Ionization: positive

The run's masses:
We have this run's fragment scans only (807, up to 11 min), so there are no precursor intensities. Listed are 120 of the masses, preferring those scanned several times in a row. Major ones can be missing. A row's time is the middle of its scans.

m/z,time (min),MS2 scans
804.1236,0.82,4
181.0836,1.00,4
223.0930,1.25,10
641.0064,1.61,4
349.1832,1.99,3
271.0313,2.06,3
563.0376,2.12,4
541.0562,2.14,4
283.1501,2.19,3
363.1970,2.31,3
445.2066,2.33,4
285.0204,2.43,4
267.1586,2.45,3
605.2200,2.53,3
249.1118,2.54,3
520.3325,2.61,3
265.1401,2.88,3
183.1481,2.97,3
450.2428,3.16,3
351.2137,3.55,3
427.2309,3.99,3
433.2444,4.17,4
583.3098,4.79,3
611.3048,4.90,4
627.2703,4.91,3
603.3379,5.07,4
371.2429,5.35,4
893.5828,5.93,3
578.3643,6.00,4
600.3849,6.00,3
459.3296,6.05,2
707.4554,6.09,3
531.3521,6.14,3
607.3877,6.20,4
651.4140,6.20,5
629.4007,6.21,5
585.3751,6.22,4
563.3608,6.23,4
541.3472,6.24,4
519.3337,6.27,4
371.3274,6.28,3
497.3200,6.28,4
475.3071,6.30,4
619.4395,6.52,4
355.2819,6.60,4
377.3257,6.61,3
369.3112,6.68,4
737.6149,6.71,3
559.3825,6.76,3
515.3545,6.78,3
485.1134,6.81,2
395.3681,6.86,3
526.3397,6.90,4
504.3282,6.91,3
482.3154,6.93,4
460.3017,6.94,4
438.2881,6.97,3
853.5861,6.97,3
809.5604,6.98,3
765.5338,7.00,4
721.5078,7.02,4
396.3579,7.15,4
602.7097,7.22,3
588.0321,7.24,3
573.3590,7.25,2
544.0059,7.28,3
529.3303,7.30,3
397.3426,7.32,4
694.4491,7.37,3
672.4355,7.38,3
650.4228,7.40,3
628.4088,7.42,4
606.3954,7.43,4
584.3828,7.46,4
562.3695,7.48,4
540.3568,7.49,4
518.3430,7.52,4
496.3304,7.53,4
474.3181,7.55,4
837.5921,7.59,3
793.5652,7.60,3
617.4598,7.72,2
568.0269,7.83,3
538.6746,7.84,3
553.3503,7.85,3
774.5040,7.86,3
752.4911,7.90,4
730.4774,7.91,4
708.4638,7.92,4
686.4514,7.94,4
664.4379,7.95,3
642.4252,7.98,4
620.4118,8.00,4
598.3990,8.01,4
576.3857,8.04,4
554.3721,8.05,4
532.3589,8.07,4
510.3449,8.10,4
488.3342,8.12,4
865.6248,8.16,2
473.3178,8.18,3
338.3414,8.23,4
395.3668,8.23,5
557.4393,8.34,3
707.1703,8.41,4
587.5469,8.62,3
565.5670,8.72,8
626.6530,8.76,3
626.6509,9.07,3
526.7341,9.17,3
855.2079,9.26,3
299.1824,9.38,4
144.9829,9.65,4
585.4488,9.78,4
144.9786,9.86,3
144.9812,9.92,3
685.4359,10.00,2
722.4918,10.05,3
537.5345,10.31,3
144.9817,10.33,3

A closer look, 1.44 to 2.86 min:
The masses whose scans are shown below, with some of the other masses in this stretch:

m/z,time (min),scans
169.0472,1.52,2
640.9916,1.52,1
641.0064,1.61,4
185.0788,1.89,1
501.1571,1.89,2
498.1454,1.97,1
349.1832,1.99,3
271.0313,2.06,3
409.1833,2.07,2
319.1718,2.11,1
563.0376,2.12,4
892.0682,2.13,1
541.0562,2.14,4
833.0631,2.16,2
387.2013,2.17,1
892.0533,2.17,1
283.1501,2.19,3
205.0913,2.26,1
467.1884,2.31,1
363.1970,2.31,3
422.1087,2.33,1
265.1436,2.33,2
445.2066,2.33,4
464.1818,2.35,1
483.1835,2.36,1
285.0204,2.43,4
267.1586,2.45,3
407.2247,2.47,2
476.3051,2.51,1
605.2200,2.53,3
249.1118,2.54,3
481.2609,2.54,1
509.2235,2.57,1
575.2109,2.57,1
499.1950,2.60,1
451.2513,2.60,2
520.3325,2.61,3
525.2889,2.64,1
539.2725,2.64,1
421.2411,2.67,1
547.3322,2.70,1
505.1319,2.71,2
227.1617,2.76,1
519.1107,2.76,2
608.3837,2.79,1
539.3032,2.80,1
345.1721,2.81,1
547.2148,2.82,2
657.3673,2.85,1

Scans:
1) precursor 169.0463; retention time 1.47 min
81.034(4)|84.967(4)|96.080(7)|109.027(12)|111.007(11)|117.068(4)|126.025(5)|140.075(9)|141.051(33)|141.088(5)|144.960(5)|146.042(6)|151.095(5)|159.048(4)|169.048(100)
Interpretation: Tentative composition C6H10NaO4+. This scan alone may not settle the call.

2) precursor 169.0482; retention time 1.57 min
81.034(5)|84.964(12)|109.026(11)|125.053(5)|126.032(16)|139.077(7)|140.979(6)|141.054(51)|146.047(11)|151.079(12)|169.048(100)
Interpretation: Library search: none. No formula scored well. Mass differences fit C2H4O2 to 109.026. Fragments with one fitting formula: 141.054 C7H9O3+, 81.034 C5H5O+.

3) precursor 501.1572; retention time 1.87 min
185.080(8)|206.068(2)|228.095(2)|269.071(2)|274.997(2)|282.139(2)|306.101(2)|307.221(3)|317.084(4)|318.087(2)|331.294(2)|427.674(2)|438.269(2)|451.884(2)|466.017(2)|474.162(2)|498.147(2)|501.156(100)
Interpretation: Tentative composition C20H30NaO13+. This scan alone may not settle the call.

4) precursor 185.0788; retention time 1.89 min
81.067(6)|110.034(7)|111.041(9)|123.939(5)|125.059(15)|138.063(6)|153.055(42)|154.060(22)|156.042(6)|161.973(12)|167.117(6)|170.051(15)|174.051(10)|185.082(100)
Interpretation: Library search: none. No formula scored well. Fragments with one fitting formula: 110.034 C4H4N3O+.

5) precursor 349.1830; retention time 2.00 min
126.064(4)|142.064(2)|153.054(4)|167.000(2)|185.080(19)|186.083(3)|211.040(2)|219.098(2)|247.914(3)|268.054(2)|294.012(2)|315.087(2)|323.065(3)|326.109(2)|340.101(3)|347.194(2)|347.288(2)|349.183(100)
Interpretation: Tentatively heptaethylene glycol, OCCOCCOCCOCCOCCOCCOCCO (C14H30O8, [M+Na]+). Likely class: Organooxygen compounds. This ion alone may not settle the call.
Fragment ions: 153.054 C8H9O3+; 185.080 C9H13O4+; 349.183 precursor

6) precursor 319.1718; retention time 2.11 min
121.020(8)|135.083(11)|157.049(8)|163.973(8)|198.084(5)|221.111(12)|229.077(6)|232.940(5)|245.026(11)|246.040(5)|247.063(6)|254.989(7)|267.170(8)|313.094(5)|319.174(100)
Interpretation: Tentative composition C13H28NaO7+. This ion alone may not settle the call.

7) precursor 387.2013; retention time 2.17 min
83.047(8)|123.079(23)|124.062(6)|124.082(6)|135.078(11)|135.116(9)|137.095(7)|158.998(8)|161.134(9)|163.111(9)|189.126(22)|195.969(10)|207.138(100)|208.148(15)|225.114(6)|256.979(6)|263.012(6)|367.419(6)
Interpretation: Likely formula C19H30O8 ([M+H]+, ion C19H31O8+).
Structure candidates, most likely first: 0.05 Macarangioside D, CC(C=CC1C(CO)=CC(=O)CC1(C)C)OC1OC(CO)C(O)C(O)C1O as [M+H]+; 0.05 CC1=CC(=O)CC(C)(CO)C1(O)CCC(C)OC1OC(CO)C(O)C(O)C1O as [M+H-H2O]+ (in silico); 0.04 CC1=C(C=CC(C)OC2OC(CO)C(O)C(O)C2O)C(C)(C)C(O)C(=O)C1 as [M+H]+; 0.86 something else
Fragment ions: 135.116 C10H15+; 137.095 C9H13O+; 163.111 C11H15O+; 207.138 C13H19O2+

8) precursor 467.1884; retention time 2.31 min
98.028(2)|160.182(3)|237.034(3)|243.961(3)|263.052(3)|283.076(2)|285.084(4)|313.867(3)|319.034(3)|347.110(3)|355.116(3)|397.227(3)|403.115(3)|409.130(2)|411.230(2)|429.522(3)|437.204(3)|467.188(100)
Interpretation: Tentative composition C21H32NaO10+. This scan alone may not settle the call.

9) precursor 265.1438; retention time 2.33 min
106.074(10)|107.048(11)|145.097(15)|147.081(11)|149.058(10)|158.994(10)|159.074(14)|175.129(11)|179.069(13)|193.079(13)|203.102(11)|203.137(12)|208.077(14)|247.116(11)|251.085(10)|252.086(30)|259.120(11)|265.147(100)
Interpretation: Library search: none. No formula scored well. Fragments with one fitting formula: 145.097 C6H13N2O2+.

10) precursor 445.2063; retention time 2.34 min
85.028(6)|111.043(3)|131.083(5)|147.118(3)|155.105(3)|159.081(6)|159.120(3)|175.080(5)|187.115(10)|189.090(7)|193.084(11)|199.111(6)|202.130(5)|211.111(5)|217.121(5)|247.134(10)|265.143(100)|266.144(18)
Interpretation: [M+H]+ of C21H32O10; a weak lead is dihydrophaseic acid 4-O-glucoside, CC(C=CC1(O)C2(C)COC1(C)CC(OC1OC(CO)C(O)C(O)C1O)C2)=CC(=O)O or something close to it. This scan alone may not settle the call.
Structure candidates for C21H32O10 [M+H]+, most likely first: 0.46 dihydrophaseic acid 4-O-glucoside, CC(C=CC1(O)C2(C)COC1(C)CC(OC1OC(CO)C(O)C(O)C1O)C2)=CC(=O)O; 0.54 something else
Fragment ions: 85.028 C4H5O2+; 159.081 C11H11O+; 189.090 C12H13O2+; 199.111 C14H15O+; 211.111 C15H15O+; 217.121 C14H17O2+; 265.143 C15H21O4+

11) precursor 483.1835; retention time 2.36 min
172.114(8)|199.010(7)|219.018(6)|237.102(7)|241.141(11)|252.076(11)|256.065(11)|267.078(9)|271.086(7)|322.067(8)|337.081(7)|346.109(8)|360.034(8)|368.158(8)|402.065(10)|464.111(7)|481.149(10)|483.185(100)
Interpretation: Tentative composition C21H32NaO11+. This ion alone may not settle the call.

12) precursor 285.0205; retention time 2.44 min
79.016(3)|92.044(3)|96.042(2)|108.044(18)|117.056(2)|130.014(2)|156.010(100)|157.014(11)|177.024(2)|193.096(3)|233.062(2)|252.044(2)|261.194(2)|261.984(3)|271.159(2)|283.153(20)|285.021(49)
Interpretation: Tentatively Sulfachloropyridazine, Nc1ccc(S(=O)(=O)Nc2ccc(Cl)nn2)cc1 (C10H9ClN4O2S, [M+H]+). Likely class: Benzene and substituted derivatives. This scan alone may not settle the call.
Structure candidates for C10H9ClN4O2S [M+H]+, most likely first: 0.52 Sulfachloropyridazine, Nc1ccc(S(=O)(=O)Nc2ccc(Cl)nn2)cc1; 0.33 Sulfaclozine, Nc1ccc(S(=O)(=O)Nc2cncc(Cl)n2)cc1; 0.15 something else
Fragment ions: 108.044 C6H6NO+; 156.010 C4H4N4OS+•; 285.021 precursor

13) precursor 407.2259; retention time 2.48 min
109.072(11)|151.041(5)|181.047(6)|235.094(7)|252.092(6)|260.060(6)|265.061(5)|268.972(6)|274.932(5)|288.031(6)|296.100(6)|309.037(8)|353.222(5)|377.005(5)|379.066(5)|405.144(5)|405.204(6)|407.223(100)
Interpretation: Tentative composition C17H36NaO9+. This ion alone may not settle the call.

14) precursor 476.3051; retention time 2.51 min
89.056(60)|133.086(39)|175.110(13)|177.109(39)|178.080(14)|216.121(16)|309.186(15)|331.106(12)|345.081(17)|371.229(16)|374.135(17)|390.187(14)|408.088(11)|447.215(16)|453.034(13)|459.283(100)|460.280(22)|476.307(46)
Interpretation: Tentative composition C20H46NO11+. This scan alone may not settle the call. Much of the strong signal is not assigned to this ion.

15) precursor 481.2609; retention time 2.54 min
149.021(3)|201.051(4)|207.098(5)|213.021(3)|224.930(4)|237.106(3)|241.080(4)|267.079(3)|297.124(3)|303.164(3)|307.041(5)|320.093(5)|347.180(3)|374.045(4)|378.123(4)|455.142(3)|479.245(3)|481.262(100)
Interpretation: Composition C20H42NaO11+; not identified further. This ion alone may not settle the call.

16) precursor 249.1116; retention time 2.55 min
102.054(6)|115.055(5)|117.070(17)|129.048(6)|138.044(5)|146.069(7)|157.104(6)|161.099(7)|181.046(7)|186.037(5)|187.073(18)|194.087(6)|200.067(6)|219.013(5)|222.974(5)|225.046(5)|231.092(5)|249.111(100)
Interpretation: Composition C14H17O4+; not identified further. This scan alone may not settle the call.

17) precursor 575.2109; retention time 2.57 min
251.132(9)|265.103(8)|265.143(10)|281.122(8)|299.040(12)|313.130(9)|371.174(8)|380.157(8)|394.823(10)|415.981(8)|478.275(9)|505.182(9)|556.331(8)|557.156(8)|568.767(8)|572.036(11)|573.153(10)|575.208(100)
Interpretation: Tentative composition C27H36NaO12+. This scan alone may not settle the call.

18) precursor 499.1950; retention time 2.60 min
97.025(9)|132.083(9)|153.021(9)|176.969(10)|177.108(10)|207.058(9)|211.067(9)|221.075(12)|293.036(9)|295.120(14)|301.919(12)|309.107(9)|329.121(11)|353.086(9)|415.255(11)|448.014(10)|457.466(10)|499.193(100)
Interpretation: Tentative composition C25H32NaO9+. This scan alone may not settle the call.

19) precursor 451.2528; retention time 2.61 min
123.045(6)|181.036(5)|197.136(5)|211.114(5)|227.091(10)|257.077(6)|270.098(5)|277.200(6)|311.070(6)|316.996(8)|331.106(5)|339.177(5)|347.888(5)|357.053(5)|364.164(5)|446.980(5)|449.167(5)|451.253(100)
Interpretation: Tentative composition C19H40NaO10+. This ion alone may not settle the call.

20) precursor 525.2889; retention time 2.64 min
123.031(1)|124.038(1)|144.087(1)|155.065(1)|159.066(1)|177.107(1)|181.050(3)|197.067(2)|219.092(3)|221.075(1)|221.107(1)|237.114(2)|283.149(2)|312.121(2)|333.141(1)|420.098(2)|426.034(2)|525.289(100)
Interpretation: Composition C22H46NaO12+; not identified further. This ion alone may not settle the call.

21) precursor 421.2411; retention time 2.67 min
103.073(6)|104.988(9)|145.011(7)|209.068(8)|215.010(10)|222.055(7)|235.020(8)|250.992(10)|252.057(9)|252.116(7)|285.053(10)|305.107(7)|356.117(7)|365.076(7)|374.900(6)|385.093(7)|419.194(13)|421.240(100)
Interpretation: Tentative composition C18H38NaO9+. This ion alone may not settle the call.

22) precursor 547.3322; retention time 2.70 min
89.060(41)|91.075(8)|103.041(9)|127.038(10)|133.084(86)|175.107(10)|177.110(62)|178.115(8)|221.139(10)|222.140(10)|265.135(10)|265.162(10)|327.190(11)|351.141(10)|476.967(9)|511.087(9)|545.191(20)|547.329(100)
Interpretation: Composition C24H51O13+; not identified further. Much of the strong signal is not assigned to this ion.

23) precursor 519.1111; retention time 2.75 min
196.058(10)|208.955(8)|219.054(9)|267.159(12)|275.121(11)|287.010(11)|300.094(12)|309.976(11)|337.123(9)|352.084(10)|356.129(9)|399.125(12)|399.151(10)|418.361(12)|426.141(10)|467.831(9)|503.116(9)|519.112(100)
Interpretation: Tentative composition C22H24NaO13+. This scan alone may not settle the call.

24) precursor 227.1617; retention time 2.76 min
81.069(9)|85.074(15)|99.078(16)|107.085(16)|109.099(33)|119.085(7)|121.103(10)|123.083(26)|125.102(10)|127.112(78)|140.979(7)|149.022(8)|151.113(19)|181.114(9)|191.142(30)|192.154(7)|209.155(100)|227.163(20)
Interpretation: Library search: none. No formula scored well. Fragments with one fitting formula: 107.085 C8H11+, 81.069 C6H9+.

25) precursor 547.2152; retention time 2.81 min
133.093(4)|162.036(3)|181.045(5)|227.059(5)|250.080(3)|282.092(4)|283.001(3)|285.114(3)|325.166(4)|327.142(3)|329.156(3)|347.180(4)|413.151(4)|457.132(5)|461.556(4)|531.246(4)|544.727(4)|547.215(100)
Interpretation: Tentative composition C26H36NaO11+. This scan alone may not settle the call.

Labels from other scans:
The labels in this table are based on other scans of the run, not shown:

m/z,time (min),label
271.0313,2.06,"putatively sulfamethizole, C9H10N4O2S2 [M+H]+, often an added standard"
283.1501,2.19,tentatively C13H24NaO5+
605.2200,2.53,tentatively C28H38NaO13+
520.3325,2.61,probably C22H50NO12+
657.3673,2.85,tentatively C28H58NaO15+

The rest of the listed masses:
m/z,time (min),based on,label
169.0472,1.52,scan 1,tentatively C6H10NaO4+
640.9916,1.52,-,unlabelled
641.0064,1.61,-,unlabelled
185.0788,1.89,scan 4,unlabelled
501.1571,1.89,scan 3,tentatively C20H30NaO13+
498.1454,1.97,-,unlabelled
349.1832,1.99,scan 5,"tentatively heptaethylene glycol, C14H30O8 [M+Na]+, usually a lab contaminant"
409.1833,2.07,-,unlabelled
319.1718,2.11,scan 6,tentatively C13H28NaO7+
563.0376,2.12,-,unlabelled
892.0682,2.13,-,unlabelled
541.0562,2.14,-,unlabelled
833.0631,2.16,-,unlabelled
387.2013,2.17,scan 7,probably C19H30O8 [M+H]+
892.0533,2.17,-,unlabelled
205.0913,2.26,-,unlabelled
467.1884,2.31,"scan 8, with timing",probably [M+Na]+ of the molecule that gives 445.2066 (tentatively dihydrophaseic acid 4-O-glucoside or an isomer)
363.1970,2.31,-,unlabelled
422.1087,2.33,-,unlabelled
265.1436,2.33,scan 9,unlabelled
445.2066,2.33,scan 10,"tentatively dihydrophaseic acid 4-O-glucoside or an isomer, C21H32O10 [M+H]+"
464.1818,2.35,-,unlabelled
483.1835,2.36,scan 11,tentatively C21H32NaO11+
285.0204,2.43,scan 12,"tentatively Sulfachloropyridazine, C10H9ClN4O2S [M+H]+, often an added standard"
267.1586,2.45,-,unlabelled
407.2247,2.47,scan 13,tentatively C17H36NaO9+
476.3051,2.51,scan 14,tentatively C20H46NO11+ (the spectrum may be mixed)
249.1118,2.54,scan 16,probably C14H17O4+
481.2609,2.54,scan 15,probably C20H42NaO11+
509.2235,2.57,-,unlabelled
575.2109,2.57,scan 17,tentatively C27H36NaO12+
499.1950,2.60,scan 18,tentatively C25H32NaO9+
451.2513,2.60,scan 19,tentatively C19H40NaO10+
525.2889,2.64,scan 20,probably C22H46NaO12+
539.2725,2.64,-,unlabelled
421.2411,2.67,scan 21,tentatively C18H38NaO9+
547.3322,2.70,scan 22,probably C24H51O13+ (the spectrum may be mixed)
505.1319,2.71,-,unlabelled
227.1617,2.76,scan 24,unlabelled
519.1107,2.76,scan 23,tentatively C22H24NaO13+
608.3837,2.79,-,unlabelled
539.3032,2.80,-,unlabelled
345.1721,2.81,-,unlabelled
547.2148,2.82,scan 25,tentatively C26H36NaO11+

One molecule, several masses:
- At 2.33 min, 2 masses probably come from one molecule, tentatively dihydrophaseic acid 4-O-glucoside or an isomer (C21H32O10): 445.2066 [M+H]+ and 467.1884 [M+Na]+.